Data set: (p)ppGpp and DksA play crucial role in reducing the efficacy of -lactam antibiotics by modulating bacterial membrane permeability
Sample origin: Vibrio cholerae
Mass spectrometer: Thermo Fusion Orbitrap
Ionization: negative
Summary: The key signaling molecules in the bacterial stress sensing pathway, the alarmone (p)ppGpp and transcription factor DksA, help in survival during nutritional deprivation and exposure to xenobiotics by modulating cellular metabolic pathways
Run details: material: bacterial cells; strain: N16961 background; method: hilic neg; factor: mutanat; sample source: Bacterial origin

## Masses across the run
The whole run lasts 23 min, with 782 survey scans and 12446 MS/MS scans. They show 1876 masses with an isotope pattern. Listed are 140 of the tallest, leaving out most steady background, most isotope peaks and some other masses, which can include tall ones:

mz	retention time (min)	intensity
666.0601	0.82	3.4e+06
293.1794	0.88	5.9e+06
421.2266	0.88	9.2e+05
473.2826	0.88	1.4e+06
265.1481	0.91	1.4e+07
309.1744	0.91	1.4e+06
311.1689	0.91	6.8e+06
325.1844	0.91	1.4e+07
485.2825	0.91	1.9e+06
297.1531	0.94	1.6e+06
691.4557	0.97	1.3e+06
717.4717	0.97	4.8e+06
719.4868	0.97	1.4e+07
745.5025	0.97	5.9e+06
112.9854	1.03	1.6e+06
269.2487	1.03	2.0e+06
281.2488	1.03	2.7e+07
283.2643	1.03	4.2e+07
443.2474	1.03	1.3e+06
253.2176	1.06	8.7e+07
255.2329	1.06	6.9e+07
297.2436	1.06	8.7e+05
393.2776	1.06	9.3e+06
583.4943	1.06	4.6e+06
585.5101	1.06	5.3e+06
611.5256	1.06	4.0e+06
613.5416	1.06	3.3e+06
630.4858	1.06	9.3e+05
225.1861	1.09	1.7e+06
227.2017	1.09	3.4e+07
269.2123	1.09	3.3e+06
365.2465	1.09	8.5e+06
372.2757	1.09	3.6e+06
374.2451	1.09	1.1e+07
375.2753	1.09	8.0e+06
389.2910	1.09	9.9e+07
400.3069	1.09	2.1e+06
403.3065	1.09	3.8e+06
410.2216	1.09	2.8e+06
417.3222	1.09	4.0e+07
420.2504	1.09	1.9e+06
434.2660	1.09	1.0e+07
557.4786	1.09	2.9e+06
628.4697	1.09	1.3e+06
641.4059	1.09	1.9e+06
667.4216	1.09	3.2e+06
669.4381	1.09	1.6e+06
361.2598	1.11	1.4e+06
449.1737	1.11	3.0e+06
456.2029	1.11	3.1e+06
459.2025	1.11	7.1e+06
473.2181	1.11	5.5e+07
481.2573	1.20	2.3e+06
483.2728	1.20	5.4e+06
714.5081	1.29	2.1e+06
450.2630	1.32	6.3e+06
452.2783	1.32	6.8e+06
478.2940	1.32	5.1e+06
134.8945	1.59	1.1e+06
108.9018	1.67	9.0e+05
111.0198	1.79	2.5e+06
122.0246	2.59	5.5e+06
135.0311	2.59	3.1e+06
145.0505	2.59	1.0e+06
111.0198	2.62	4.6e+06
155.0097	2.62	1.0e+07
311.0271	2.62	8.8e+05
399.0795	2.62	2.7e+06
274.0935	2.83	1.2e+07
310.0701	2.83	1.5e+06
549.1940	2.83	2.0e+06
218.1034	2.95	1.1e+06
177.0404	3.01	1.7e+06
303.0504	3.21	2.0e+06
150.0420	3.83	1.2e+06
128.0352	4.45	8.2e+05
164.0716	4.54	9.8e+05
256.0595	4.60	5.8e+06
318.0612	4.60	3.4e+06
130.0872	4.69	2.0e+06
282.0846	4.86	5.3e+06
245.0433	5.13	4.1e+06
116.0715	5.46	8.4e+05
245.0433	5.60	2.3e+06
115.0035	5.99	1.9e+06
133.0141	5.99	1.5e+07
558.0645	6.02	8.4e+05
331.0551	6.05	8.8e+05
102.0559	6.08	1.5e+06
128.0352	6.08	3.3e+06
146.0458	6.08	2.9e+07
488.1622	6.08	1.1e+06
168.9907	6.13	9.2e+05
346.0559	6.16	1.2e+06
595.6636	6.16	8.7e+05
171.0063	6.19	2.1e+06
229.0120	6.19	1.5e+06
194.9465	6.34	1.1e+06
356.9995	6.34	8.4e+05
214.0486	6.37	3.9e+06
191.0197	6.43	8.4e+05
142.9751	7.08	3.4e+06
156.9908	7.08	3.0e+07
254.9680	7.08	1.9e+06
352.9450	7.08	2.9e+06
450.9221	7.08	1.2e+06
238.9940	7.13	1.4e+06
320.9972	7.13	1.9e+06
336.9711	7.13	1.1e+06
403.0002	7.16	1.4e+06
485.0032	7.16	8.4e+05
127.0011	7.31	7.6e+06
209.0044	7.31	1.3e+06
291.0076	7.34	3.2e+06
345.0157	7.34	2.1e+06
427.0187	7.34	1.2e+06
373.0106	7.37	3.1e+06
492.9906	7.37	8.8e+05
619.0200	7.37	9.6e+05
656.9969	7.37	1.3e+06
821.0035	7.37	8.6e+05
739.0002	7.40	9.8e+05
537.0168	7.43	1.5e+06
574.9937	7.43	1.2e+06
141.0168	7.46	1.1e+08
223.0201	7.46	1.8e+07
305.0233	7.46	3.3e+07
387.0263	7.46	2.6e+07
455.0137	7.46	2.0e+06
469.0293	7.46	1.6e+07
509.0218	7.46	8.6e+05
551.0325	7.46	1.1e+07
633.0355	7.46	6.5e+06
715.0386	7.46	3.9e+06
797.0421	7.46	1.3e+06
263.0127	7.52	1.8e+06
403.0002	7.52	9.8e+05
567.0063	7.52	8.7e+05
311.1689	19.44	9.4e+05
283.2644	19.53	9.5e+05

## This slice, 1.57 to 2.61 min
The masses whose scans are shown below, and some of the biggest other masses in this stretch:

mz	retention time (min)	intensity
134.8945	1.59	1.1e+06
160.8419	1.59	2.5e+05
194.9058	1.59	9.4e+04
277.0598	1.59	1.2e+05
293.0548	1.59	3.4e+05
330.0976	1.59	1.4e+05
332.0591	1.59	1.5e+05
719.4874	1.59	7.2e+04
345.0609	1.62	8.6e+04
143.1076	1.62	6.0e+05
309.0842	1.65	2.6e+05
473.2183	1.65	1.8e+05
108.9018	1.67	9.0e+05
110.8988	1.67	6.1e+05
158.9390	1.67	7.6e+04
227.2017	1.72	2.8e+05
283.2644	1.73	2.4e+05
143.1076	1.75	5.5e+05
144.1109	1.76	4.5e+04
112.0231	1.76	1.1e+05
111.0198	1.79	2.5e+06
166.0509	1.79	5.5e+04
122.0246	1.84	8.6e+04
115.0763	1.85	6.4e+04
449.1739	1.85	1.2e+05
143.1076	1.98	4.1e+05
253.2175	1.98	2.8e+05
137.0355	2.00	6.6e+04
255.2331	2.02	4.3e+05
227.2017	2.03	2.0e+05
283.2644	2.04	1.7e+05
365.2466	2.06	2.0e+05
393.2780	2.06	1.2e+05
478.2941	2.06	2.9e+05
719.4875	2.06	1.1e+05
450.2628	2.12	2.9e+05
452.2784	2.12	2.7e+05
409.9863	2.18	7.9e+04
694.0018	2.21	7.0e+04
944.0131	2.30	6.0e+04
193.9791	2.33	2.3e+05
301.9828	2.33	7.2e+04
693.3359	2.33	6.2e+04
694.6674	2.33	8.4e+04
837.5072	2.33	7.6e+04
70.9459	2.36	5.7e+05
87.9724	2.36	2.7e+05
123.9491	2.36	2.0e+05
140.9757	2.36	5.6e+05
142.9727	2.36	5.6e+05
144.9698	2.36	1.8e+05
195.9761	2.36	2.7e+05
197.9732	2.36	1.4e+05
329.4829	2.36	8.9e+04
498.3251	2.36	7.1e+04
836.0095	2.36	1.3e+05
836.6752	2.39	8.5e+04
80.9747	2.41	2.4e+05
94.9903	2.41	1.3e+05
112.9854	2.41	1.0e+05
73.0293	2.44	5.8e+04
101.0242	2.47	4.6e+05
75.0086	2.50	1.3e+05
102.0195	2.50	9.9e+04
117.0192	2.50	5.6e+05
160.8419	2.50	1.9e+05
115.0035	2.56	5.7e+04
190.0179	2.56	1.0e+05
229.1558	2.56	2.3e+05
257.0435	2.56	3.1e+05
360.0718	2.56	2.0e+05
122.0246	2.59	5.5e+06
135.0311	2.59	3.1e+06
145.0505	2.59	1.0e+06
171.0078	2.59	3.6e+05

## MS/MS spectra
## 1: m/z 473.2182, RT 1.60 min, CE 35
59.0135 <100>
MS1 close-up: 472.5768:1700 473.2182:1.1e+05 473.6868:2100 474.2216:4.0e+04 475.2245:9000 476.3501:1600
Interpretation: Tentative composition C26H33O8-. (p = 0.58).
Structure candidates for C24H30O6 [M+CH3COO]-, most likely first: CC(=O)OCC(=O)C1(O)C(C)CC2C3CCC4=CC(=O)C=CC4(C)C3C(=O)CC21C: 0.13; something else: 0.87
Peak formulas, by exact mass: 59.0135 C2H3O2-

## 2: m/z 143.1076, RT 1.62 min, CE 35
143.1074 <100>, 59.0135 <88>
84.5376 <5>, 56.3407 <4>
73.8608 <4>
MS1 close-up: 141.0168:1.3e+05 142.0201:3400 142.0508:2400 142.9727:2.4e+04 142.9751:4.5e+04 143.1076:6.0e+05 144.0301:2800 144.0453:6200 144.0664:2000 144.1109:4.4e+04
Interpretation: Ion C8H15O2-, likely [M-H]- of C8H16O2; structure open. This scan alone may not settle the call. (p = 0.77).
Structure candidates for C8H16O2 [M-H]-, most likely first: Hexyl acetate, CCCCCCOC(C)=O: 0.22; something else: 0.78
Peak formulas, by exact mass: 59.0135 C2H3O2- (C6H12 lost); 143.1074 precursor

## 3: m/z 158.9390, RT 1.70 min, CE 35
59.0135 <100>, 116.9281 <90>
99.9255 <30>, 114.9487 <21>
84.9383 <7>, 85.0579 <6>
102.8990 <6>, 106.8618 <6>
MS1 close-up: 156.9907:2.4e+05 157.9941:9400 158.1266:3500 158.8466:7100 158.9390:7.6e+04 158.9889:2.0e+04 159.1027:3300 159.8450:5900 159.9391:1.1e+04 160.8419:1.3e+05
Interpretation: Likely inorganic or metal-containing ion. (p = 0.80)

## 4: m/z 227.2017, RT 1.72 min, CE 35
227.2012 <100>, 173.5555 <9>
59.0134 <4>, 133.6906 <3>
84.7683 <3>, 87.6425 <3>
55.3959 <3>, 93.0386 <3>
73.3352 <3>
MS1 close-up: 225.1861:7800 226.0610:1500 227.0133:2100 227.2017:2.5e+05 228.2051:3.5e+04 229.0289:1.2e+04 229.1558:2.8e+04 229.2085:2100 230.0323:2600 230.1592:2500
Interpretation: Ion formula C14H27O2-; adduct and structure open. This scan alone may not settle the call.

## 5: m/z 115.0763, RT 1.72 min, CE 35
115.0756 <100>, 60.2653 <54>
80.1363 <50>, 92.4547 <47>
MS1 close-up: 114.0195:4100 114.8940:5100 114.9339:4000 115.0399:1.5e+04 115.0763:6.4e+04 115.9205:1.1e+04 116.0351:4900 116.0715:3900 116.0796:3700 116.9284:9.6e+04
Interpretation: Tentative composition C6H11O2-. This scan alone may not settle the call. Much of the strong signal is not assigned to this ion.

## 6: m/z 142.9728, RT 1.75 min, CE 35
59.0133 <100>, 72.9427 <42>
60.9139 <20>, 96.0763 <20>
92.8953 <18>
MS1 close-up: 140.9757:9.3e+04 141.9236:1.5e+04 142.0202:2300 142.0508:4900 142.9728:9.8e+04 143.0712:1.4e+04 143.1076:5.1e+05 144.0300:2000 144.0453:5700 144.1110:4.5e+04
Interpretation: Likely inorganic or metal-containing ion. This scan alone may not settle the call. (p = 0.78) The spectrum may be mixed.

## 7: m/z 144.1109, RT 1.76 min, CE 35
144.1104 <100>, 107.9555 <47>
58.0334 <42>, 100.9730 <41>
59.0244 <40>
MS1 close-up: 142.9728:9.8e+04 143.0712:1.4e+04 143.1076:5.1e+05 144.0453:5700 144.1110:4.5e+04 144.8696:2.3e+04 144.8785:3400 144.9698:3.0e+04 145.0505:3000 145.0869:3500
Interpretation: Tentative composition C8H15O2-. The selected precursor is its M+1 isotope peak.

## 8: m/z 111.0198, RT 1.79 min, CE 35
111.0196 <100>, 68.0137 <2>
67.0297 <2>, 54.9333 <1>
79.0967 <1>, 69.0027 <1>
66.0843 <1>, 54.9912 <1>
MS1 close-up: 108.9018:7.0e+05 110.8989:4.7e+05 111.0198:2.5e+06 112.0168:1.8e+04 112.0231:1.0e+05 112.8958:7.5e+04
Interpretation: Ion C4H3N2O2-, likely [M-H]- of C4H4N2O2; structure open.

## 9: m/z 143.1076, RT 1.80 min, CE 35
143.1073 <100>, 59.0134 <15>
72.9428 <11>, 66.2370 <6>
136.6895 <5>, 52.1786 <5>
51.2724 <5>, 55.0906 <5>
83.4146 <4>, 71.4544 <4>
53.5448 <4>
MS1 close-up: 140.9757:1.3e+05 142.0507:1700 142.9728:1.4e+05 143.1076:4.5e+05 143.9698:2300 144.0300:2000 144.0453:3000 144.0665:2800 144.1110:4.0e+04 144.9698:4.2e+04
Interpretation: Ion formula C8H15O2-; adduct and structure open. This scan alone may not settle the call.

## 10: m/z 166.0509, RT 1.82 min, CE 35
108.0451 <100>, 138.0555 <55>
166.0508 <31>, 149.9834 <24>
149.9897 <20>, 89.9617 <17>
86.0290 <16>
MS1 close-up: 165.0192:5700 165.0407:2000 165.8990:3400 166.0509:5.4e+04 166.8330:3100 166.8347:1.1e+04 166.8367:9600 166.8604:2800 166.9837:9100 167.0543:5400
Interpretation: Tentatively Pyridoxal, Cc1ncc(CO)c(C=O)c1O (C8H9NO3, [M-H]-). (p = 0.51).
Structure candidates for C8H9NO3 [M-H]-, most likely first: Pyridoxal, Cc1ncc(CO)c(C=O)c1O: 0.51; 3-hydroxy-5-(hydroxymethyl)-4-methylpyridine-2-carbaldehyde, Cc1c(CO)cnc(C=O)c1O: 0.03; something else: 0.46
Peak formulas, by exact mass: 108.0451 C6H6NO- (C2H2O2 lost); 138.0555 C7H8NO2- (CO lost); 166.0508 precursor

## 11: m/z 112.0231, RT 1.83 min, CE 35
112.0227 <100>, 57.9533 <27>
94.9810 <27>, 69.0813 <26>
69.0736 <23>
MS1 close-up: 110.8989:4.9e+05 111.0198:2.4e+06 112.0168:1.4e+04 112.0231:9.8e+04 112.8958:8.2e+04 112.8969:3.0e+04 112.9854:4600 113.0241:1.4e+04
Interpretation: Tentative composition C4H3N2O2-. The selected precursor is its M+1 isotope peak.

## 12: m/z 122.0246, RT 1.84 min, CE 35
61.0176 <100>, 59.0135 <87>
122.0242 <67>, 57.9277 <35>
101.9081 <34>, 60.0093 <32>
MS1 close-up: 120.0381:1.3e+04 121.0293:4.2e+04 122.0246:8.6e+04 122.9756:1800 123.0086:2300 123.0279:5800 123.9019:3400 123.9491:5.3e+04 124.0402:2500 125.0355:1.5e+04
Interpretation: Tentative composition C6H4NO2-.

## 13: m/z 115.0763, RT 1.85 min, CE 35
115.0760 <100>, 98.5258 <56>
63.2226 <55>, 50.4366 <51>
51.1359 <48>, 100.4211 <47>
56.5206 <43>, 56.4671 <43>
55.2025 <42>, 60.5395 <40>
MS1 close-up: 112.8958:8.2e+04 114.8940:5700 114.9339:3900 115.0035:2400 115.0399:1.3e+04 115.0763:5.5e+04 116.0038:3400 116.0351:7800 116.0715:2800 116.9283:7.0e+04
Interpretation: Tentative composition C6H11O2-. This scan alone may not settle the call. Much of the strong signal is not assigned to this ion.

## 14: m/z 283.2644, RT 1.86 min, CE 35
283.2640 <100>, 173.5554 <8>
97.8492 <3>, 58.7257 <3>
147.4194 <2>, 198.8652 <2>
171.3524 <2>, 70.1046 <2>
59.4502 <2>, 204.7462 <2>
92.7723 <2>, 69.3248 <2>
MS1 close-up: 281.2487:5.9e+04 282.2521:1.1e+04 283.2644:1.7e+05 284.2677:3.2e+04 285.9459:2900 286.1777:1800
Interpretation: Tentative composition C18H35O2-. This scan alone may not settle the call.

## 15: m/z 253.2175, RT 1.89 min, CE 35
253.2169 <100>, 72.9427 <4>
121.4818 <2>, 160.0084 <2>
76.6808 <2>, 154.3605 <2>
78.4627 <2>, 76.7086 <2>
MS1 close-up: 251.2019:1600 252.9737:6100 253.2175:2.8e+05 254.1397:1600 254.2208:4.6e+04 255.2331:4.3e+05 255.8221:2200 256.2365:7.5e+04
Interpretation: Tentative composition C16H29O2-. This scan alone may not settle the call.

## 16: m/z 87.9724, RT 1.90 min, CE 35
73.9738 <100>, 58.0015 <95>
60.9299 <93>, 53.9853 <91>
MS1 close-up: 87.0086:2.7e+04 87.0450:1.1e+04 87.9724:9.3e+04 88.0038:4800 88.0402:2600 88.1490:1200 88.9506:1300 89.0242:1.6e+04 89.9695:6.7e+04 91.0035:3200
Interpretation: Likely inorganic or metal-containing ion. (p = 0.65)

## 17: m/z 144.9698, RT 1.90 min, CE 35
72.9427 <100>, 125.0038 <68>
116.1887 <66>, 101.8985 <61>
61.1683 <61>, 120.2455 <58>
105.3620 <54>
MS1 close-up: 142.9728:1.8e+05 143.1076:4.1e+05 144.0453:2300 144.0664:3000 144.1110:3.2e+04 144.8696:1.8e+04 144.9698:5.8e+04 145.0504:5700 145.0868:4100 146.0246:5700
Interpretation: Likely inorganic or metal-containing ion. This scan alone may not settle the call. (p = 0.77)

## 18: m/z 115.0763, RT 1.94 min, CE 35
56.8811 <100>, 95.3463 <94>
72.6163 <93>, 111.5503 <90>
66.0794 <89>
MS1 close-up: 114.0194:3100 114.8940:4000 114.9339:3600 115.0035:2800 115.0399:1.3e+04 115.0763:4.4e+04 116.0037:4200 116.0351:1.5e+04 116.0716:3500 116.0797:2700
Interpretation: Tentative composition C6H11O2-. This scan alone may not settle the call. Much of the strong signal is not assigned to this ion.

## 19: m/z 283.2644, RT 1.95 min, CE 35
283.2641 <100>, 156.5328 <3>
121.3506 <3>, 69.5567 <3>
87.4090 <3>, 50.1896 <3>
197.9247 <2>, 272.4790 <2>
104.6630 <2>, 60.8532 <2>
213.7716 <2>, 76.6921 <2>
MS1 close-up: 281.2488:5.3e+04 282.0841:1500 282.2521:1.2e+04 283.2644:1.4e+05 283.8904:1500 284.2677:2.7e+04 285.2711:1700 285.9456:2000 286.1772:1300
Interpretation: Tentative composition C18H35O2-. This scan alone may not settle the call.

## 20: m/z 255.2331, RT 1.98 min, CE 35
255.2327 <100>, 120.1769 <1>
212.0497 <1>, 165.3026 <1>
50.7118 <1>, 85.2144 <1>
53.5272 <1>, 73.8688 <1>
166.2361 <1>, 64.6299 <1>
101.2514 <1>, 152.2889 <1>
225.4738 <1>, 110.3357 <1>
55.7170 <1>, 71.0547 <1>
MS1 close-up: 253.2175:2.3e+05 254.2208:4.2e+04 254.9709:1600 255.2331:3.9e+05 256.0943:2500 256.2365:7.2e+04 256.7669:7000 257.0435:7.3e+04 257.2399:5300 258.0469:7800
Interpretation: Tentative composition C16H31O2-. This scan alone may not settle the call.

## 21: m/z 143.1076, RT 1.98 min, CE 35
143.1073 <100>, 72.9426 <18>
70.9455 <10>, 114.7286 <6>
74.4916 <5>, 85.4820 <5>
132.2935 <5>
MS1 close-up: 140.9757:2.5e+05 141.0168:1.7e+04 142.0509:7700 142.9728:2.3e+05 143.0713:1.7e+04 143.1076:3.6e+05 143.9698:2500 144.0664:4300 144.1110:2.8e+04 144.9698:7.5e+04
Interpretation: Ion formula C8H15O2-; adduct and structure open. This scan alone may not settle the call.

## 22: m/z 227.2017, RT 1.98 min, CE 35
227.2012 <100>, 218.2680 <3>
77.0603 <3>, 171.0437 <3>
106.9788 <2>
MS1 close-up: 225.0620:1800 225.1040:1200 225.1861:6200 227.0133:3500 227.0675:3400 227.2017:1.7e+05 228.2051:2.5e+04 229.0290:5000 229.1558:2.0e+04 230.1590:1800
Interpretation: Tentative composition C14H27O2-.

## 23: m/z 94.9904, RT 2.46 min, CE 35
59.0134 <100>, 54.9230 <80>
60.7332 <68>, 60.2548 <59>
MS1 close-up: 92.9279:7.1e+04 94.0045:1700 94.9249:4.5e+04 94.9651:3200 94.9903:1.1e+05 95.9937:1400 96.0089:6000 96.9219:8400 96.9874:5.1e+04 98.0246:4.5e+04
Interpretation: Tentative composition C2H4ClO2-. This scan alone may not settle the call. Much of the strong signal is not assigned to this ion.

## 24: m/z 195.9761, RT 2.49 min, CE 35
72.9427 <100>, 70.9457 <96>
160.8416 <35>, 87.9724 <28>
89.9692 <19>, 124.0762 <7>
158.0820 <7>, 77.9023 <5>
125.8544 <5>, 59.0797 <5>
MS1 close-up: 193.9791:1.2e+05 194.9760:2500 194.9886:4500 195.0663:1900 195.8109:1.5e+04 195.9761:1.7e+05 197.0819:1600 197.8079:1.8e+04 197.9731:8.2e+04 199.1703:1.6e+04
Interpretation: Likely inorganic or metal-containing ion. (p = 0.80)

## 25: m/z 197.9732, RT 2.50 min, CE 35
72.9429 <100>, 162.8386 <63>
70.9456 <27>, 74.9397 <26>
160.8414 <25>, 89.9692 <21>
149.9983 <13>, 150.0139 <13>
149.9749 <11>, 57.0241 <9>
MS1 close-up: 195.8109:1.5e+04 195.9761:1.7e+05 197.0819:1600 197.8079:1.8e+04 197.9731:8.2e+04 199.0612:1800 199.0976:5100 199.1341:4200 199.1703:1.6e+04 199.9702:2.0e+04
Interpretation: Likely inorganic or metal-containing ion. (p = 0.80)

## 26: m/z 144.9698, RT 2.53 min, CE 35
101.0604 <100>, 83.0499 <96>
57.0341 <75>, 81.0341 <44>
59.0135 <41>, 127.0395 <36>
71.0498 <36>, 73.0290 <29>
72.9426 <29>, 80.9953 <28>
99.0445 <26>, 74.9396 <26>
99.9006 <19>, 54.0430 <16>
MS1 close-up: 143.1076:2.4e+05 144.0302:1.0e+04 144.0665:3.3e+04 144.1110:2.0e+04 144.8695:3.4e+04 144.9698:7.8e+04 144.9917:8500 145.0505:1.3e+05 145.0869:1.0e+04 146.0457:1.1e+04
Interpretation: Not annotated. The spectrum may be mixed.

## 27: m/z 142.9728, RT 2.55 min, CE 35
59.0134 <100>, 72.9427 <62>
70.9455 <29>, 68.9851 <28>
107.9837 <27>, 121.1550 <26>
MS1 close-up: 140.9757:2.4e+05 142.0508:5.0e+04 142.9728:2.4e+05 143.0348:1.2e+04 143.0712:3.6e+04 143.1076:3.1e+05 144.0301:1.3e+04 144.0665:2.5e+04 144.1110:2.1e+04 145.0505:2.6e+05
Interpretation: Likely inorganic or metal-containing ion. (p = 0.80) The spectrum may be mixed.

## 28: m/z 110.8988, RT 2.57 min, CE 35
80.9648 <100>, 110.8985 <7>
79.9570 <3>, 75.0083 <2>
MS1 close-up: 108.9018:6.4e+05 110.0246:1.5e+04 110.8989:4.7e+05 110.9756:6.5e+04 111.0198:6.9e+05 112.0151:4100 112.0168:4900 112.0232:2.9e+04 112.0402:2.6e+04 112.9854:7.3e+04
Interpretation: Likely inorganic or metal-containing ion. (p = 0.80) The spectrum may be mixed.

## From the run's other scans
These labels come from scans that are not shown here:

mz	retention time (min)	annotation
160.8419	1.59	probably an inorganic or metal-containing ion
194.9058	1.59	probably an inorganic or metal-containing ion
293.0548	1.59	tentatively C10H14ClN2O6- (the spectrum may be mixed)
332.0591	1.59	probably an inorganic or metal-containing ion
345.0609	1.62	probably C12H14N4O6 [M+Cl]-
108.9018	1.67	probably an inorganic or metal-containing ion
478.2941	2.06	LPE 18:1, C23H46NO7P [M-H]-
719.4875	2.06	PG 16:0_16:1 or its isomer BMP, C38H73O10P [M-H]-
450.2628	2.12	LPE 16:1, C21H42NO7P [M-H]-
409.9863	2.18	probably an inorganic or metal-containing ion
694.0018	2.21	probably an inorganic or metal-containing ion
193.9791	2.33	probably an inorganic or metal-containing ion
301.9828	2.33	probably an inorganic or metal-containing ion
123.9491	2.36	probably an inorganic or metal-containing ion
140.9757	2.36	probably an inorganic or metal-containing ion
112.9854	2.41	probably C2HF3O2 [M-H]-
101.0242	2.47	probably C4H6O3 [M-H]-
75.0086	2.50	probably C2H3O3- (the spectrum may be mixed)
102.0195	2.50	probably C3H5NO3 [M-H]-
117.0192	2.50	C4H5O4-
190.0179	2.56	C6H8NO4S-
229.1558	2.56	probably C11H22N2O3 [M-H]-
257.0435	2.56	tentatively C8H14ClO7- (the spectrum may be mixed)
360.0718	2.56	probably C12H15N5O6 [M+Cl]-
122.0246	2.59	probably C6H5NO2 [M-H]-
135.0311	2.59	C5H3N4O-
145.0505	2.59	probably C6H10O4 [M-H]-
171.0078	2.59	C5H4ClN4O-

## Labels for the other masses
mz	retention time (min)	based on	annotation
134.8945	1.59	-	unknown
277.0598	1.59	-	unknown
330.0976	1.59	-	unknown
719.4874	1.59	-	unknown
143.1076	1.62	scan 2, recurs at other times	probably C8H16O2 [M-H]- (perhaps background, or a peak's tail)
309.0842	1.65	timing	probably [M-H]- of the molecule that gives 345.0609 (C12H14N4O6)
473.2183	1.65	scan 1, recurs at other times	tentatively C26H33O8- (perhaps background, or a peak's tail)
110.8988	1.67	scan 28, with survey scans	probably an isotope peak of 108.9018
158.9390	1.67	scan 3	probably an inorganic or metal-containing ion
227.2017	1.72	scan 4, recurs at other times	probably C14H27O2- (perhaps background, or a peak's tail)
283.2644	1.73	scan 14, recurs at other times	tentatively C18H35O2- (perhaps background, or a peak's tail)
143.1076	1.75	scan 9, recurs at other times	probably C8H15O2- (perhaps background, or a peak's tail)
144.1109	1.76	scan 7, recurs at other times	perhaps an isotope peak of C8H15O2- (perhaps background, or a peak's tail)
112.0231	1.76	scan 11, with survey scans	probably an isotope peak of 111.0198
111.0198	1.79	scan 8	probably C4H4N2O2 [M-H]-
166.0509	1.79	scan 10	tentatively Pyridoxal, C8H9NO3 [M-H]-
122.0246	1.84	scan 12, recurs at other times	tentatively C6H4NO2- (perhaps background, or a peak's tail)
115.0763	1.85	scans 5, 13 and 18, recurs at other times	tentatively C6H11O2- (the spectrum may be mixed) (perhaps background, or a peak's tail)
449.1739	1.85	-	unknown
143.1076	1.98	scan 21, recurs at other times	probably C8H15O2- (perhaps background, or a peak's tail)
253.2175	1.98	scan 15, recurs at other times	tentatively C16H29O2- (perhaps background, or a peak's tail)
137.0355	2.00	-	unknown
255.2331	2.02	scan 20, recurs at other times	tentatively C16H31O2- (perhaps background, or a peak's tail)
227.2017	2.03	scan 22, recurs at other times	tentatively C14H27O2- (perhaps background, or a peak's tail)
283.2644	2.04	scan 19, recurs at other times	tentatively C18H35O2- (perhaps background, or a peak's tail)
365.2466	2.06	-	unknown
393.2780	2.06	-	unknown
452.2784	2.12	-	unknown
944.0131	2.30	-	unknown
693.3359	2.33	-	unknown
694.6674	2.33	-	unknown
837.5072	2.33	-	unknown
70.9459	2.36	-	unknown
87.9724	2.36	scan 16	probably an inorganic or metal-containing ion
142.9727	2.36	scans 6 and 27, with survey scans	probably an isotope peak of 140.9757
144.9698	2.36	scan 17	probably an inorganic or metal-containing ion
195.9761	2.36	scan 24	probably an inorganic or metal-containing ion
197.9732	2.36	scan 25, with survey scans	probably an isotope peak of 195.9761
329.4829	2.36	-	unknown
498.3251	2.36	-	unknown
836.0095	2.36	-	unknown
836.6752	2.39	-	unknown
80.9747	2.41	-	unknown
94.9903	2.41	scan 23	tentatively C2H4ClO2- (the spectrum may be mixed)
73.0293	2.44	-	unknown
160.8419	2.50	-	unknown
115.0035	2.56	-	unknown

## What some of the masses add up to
- At 1.62 min, 2 masses probably come from one molecule, C12H14N4O6: 345.0609 [M+Cl]- and 309.0842 [M-H]-.